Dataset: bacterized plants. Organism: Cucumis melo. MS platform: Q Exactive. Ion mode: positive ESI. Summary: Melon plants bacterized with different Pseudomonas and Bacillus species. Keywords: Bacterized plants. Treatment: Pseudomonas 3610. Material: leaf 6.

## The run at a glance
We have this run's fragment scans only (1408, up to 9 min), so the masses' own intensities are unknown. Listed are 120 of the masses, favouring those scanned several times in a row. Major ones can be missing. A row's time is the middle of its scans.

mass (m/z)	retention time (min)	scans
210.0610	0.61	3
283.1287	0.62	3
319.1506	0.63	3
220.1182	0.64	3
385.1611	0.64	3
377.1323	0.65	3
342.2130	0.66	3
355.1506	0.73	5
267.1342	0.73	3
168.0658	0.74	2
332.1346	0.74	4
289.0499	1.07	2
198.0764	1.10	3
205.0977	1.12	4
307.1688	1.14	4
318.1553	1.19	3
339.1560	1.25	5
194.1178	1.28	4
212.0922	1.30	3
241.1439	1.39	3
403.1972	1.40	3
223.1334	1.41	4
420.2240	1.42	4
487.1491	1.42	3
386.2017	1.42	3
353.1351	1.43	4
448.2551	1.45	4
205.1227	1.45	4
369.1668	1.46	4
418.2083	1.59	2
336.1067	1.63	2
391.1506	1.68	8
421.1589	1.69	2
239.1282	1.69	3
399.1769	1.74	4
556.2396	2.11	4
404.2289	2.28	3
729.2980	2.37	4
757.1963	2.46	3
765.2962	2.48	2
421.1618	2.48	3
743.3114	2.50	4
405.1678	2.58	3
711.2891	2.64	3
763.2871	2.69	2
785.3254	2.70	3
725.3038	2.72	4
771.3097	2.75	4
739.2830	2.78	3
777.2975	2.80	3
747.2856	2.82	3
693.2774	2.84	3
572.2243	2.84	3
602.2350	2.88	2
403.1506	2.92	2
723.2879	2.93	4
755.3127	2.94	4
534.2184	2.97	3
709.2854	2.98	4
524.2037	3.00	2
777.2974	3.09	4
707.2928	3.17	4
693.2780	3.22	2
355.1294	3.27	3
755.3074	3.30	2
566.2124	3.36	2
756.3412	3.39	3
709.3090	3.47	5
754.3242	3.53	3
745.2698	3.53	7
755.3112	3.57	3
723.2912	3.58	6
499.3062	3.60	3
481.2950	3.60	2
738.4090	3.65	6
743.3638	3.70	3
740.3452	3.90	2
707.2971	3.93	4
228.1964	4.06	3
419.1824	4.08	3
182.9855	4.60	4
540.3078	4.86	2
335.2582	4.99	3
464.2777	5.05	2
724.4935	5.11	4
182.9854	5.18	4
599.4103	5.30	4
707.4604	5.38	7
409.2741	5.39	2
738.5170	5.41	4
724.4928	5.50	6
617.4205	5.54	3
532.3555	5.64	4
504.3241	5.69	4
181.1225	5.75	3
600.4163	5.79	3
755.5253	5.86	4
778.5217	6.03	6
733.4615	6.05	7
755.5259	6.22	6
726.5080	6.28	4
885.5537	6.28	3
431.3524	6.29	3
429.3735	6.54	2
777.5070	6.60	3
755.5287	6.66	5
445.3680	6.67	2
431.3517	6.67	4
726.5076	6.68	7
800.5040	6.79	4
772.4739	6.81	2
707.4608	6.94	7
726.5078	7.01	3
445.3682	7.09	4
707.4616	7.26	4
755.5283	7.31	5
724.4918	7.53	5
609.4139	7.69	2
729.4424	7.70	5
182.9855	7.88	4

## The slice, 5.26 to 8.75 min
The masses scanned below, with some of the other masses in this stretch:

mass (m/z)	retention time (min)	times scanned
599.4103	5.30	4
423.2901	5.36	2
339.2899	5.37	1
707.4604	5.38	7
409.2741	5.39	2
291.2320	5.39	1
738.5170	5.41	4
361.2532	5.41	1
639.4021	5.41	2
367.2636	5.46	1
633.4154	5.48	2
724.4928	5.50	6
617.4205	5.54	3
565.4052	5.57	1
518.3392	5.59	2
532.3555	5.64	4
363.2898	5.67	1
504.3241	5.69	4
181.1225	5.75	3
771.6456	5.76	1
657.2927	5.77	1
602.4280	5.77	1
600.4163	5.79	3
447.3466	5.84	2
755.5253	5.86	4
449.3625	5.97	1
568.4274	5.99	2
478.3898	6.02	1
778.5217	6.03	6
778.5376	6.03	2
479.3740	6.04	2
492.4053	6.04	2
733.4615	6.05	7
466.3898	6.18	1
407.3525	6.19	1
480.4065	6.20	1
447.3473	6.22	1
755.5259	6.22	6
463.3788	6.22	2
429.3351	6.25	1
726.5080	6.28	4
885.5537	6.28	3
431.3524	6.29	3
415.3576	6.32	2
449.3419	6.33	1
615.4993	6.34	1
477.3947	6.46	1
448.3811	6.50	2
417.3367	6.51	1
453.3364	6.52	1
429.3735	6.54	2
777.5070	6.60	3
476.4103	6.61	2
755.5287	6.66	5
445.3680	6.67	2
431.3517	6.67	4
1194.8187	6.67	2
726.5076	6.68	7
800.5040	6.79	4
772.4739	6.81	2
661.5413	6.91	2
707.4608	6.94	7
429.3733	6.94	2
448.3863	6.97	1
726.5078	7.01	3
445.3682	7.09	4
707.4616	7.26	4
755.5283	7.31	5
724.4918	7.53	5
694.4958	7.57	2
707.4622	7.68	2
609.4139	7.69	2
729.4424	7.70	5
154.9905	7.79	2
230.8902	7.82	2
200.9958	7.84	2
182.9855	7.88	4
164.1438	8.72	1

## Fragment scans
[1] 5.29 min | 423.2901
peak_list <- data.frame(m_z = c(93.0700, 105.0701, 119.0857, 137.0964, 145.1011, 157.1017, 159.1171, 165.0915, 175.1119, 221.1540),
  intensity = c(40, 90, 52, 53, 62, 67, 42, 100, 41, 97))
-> The ion is C28H39O3+. Estimated probability 0.93.

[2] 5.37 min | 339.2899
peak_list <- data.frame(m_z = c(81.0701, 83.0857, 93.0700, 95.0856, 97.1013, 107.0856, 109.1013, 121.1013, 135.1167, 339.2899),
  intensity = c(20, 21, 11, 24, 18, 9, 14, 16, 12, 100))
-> Fragment formulas: 95.0856 C7H11+, 83.0857 C6H11+, 81.0701 C6H9+. The ion is C21H39O3+. Estimated probability 1.00. Likely class: Glycerolipids.

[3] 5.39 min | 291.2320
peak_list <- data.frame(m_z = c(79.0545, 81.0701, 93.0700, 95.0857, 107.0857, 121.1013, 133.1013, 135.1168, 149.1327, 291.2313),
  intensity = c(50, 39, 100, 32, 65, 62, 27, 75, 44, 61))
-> The ion is C19H31O2+. Estimated probability 1.00. Likely class: Fatty Acyls.

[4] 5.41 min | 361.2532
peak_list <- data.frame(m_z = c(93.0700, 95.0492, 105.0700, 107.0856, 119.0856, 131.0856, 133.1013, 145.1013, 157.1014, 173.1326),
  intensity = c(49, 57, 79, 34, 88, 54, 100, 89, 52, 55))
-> Formula only (level 4): ion C26H33O+; adduct uncertain.

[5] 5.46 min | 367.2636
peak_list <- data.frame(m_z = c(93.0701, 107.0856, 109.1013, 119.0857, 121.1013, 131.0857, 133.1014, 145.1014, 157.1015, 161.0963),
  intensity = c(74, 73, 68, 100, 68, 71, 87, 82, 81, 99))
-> Fragment formulas: 161.0963 C11H13O+, 133.1014 C10H13+, 119.0857 C9H11+. The ion is C25H35O2+. Estimated probability 0.99. Likely class: Prenol lipids.
Possible structures (probability): 19% CC(C=O)=CC=CC=C(C)C=CC=C(C)C=CC1C(C)=CC(O)CC1(C)C as [M+H]+ | 8% CC(C=O)=CC=CC=C(C)C=CC=C(C)C=CC1(O)C(C)(C)CCCC1(C)O as [M+H-H2O]+ | 73% other

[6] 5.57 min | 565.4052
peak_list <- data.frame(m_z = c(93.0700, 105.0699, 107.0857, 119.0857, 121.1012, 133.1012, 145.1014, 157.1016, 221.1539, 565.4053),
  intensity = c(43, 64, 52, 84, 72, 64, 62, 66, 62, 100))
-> The ion is C40H53O2+. Estimated probability 1.00. Likely class: Prenol lipids.

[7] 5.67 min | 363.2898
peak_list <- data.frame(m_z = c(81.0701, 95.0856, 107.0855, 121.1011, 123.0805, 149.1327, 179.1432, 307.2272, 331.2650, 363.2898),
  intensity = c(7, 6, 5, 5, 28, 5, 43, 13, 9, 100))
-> Peaks explained: 307.2272 C19H31O3+, 179.1432 C12H19O+, 123.0805 C8H11O+, 107.0855 C8H11+, 95.0856 C7H11+, 81.0701 C6H9+. Ion C23H39O3+, likely [M+H]+ of C23H38O3; structure open. Estimated probability 0.83.
Possible structures for C23H38O3 [M+H]+ (probability): 36% methyl 11-(3,4-dimethyl-5-pentylfuran-2-yl)undec-10-enoate, CCCCCc1oc(C=CCCCCCCCCC(=O)OC)c(C)c1C | 64% other

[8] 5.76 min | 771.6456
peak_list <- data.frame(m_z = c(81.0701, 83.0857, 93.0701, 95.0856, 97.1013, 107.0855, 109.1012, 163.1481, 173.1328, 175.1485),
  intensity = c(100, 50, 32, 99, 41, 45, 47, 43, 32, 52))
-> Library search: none. No confident formula. Low-mass fragments fit 109.1012 C8H13+, 107.0855 C8H11+, 95.0856 C7H11+, 83.0857 C6H11+, 81.0701 C6H9+.

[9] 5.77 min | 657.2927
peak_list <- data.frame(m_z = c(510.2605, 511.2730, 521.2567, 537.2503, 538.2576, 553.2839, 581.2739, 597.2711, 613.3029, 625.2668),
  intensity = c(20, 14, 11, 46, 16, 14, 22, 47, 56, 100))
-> Ion C36H41N4O8+, likely [M+H]+ of C36H40N4O8; structure open. Estimated probability 0.93. Likely class: Tetrapyrroles and derivatives.

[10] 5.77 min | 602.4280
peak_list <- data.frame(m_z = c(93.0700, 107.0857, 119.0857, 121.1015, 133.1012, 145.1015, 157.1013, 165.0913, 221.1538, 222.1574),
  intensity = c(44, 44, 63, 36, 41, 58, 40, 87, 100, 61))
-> The ion is C40H57O4+. Estimated probability 0.98. Likely class: Prenol lipids. What was isolated is the M+1 isotope of that ion.

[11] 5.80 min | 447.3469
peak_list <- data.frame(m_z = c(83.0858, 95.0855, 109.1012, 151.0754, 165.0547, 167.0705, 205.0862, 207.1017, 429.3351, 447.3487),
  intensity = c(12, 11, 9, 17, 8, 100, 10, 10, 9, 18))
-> Ion formula probably C28H47O4+. Estimated probability 0.78.

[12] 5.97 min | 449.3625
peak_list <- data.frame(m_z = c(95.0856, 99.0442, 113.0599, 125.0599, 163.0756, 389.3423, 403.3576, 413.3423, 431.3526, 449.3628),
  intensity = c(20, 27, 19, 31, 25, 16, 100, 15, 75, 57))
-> Assigned product ions: 431.3526 C28H47O3+, 403.3576 C27H47O2+, 125.0599 C7H9O2+, 99.0442 C5H7O2+. The ion is C28H49O4+. Estimated probability 0.94.

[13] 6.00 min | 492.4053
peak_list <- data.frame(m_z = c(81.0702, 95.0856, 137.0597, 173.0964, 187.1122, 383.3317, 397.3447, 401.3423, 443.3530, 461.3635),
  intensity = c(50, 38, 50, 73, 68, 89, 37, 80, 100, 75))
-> Ion C30H54NO4+, likely [M+NH4]+ of C30H50O4; structure open. Estimated probability 0.87.

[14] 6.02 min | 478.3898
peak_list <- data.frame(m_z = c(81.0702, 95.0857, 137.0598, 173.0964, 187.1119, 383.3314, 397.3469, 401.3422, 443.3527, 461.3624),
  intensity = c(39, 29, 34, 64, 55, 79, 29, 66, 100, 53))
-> The ion is C29H52NO4+. Estimated probability 0.98.

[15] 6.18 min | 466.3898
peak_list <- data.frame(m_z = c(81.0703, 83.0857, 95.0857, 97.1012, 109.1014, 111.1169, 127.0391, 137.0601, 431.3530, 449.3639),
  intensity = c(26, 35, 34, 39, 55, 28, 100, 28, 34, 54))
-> Fragments: 449.3639 C28H49O4+, 127.0391 C6H7O3+, 109.1014 C8H13+, 97.1012 C7H13+. Ion C28H52NO4+, likely [M+NH4]+ of C28H48O4; structure open. Estimated probability 0.98.
Possible structures for C28H48O4 [M+NH4]+ (probability): 21% 4-hydroxy-6-(2-oxotricosyl)pyran-2-one, CCCCCCCCCCCCCCCCCCCCCC(=O)Cc1cc(O)cc(=O)o1 | 3% CC(=O)C1(O)C(C)=C(C)C(=O)C12CCC(CCCC(C)CCCC(C)CCCC(C)C)O2 | 76% other

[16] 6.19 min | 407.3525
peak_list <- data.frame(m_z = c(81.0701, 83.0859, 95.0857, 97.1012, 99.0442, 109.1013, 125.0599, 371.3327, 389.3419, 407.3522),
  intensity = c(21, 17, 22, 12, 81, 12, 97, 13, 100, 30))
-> Peaks explained: 389.3419 C26H45O2+, 125.0599 C7H9O2+, 99.0442 C5H7O2+. The ion is C26H47O3+. Estimated probability 0.99.

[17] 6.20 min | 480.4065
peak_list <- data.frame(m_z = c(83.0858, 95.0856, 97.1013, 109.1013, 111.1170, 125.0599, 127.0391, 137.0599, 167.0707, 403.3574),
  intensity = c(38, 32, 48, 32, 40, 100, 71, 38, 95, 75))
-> Ion C29H54NO4+, likely [M+NH4]+ of C29H50O4; structure open. Estimated probability 0.98.
Possible structures for C29H50O4 [M+NH4]+ (probability): 34% Alpha-Tocospiro A, CC(=O)C1(O)C(C)=C(C)C(=O)C12CCC(C)(CCCC(C)CCCC(C)CCCC(C)C)O2 | 66% other

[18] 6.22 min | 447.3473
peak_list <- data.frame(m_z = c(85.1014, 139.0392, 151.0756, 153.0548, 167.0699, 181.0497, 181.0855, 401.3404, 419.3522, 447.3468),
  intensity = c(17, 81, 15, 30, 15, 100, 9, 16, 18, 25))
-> The ion is C28H47O4+. This ion alone may not settle the call. Estimated probability 0.93.

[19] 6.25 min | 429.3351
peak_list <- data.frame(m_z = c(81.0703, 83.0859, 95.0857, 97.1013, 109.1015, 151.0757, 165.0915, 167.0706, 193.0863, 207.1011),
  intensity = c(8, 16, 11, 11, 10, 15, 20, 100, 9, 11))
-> The ion is C28H45O3+. Estimated probability 0.99. Likely class: Prenol lipids.

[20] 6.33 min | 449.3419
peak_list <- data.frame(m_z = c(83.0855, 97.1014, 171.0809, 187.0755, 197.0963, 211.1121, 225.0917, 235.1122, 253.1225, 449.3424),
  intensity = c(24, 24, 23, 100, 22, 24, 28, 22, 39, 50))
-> Ion C31H45O2+, likely [M+H]+ of C31H44O2; structure open. Estimated probability 0.71. Likely class: Prenol lipids.

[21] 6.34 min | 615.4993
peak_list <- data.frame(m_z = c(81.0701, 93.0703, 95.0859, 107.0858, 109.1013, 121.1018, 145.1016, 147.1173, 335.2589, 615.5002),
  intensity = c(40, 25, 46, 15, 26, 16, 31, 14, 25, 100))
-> Peaks explained: 145.1016 C11H13+, 95.0859 C7H11+, 81.0701 C6H9+. The ion is C39H67O5+. Estimated probability 0.99. Likely class: Glycerolipids.

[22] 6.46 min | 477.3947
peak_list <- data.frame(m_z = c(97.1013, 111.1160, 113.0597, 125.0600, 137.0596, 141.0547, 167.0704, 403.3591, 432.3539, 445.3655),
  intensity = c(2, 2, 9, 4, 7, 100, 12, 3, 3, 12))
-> Assigned ions: 167.0704 C9H11O3+, 141.0547 C7H9O3+, 137.0596 C8H9O2+, 113.0597 C6H9O2+. Ion C30H53O4+, likely [M+H]+ of C30H52O4; structure open. Estimated probability 0.87.

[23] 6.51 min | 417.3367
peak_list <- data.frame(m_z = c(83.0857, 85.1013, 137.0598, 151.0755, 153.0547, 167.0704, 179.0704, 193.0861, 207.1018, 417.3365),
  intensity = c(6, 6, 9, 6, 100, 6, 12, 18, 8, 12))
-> Assigned product ions: 193.0861 C11H13O3+, 179.0704 C10H11O3+, 153.0547 C8H9O3+, 137.0598 C8H9O2+. The ion is C27H45O3+. Estimated probability 1.00.

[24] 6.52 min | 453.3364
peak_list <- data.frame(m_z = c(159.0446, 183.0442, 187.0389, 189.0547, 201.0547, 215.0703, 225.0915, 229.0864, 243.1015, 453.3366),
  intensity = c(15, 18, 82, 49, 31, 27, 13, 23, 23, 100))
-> The ion is C30H45O3+. Estimated probability 0.95. Likely class: Prenol lipids.

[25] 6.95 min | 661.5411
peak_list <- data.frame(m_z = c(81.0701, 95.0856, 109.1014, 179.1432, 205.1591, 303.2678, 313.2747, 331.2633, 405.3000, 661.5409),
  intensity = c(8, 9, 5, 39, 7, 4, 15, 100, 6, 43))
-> Formula C41H72O6 ([M+H]+), rings plus double bonds: 6. No structure assigned.

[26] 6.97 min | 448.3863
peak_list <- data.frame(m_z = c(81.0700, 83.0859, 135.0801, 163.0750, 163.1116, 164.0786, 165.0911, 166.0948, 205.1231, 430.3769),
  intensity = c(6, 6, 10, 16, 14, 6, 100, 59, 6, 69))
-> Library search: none. No confident formula. Low-mass fragments fit 163.1116 C11H15O+, 83.0859 C6H11+, 81.0700 C6H9+.

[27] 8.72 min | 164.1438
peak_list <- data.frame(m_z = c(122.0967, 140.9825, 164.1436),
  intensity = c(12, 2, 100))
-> Ion C11H18N+, likely [M+H]+ of C11H17N; structure open. Estimated probability 0.88.

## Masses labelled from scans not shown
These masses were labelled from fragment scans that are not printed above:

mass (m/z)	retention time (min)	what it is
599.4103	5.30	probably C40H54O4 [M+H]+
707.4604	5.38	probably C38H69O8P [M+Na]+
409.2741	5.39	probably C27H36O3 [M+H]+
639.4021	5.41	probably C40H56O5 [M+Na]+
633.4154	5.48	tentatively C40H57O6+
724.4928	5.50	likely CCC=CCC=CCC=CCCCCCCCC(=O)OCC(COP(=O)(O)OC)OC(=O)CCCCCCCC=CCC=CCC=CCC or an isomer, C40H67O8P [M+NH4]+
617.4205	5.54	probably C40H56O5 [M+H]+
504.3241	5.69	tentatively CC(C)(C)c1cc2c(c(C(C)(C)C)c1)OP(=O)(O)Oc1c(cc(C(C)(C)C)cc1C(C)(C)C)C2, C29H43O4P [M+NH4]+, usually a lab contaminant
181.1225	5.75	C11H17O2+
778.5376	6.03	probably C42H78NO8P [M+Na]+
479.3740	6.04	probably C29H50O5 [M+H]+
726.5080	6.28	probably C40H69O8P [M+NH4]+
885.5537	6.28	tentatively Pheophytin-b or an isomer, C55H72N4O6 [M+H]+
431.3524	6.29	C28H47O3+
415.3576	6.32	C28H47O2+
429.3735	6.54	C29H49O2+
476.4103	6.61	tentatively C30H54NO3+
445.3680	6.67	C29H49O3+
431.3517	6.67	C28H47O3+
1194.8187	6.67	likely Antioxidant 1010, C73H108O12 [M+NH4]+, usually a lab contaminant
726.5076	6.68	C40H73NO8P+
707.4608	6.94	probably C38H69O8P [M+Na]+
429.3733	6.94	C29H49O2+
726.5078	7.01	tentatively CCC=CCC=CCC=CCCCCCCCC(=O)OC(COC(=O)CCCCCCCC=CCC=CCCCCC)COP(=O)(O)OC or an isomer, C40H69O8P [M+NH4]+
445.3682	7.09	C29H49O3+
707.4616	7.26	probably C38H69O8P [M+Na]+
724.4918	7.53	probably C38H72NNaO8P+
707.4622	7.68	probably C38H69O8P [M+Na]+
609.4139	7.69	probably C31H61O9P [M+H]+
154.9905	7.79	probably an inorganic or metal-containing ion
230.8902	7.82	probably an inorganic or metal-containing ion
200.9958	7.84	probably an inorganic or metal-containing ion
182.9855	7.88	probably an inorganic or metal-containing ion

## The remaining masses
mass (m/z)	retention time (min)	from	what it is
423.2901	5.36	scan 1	C28H39O3+
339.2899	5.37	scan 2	C21H39O3+
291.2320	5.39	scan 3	C19H31O2+
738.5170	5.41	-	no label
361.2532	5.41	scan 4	C26H33O+
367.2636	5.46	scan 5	C25H35O2+
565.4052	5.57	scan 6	C40H53O2+
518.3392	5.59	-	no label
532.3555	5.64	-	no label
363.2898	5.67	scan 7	probably C23H38O3 [M+H]+
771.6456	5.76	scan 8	no label
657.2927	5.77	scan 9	probably C36H40N4O8 [M+H]+
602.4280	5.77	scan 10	perhaps an isotope peak of C40H57O4+
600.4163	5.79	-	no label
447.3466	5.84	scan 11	tentatively C28H47O4+
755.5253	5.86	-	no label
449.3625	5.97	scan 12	C28H49O4+
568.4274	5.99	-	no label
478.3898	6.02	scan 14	C29H52NO4+
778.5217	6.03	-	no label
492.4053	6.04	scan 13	probably C30H50O4 [M+NH4]+
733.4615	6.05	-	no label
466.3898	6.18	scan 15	probably C28H48O4 [M+NH4]+
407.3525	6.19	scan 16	C26H47O3+
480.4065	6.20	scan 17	probably C29H50O4 [M+NH4]+
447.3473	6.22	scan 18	probably C28H47O4+
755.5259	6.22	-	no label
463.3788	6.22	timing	probably [M+H]+ of the molecule that gives 480.4065 (C29H50O4)
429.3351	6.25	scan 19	C28H45O3+
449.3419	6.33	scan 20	probably C31H44O2 [M+H]+
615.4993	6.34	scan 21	C39H67O5+
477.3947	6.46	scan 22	probably C30H52O4 [M+H]+
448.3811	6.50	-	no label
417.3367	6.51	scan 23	C27H45O3+
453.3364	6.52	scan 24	C30H45O3+
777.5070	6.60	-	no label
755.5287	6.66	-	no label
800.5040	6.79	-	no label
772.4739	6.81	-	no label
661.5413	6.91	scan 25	probably C41H72O6 [M+H]+
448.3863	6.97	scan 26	no label
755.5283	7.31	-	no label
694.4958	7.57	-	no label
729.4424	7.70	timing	probably [M+2Na-H]+ of the molecule that gives 707.4622 (C38H69O8P)
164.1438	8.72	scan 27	probably C11H17N [M+H]+

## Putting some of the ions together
- At 6.20 min, 2 masses probably come from one molecule, C29H50O4: 480.4065 [M+NH4]+ and 463.3788 [M+H]+.
- At 7.68 min, 2 masses probably come from one molecule, C38H69O8P: 707.4622 [M+Na]+ and 729.4424 [M+2Na-H]+.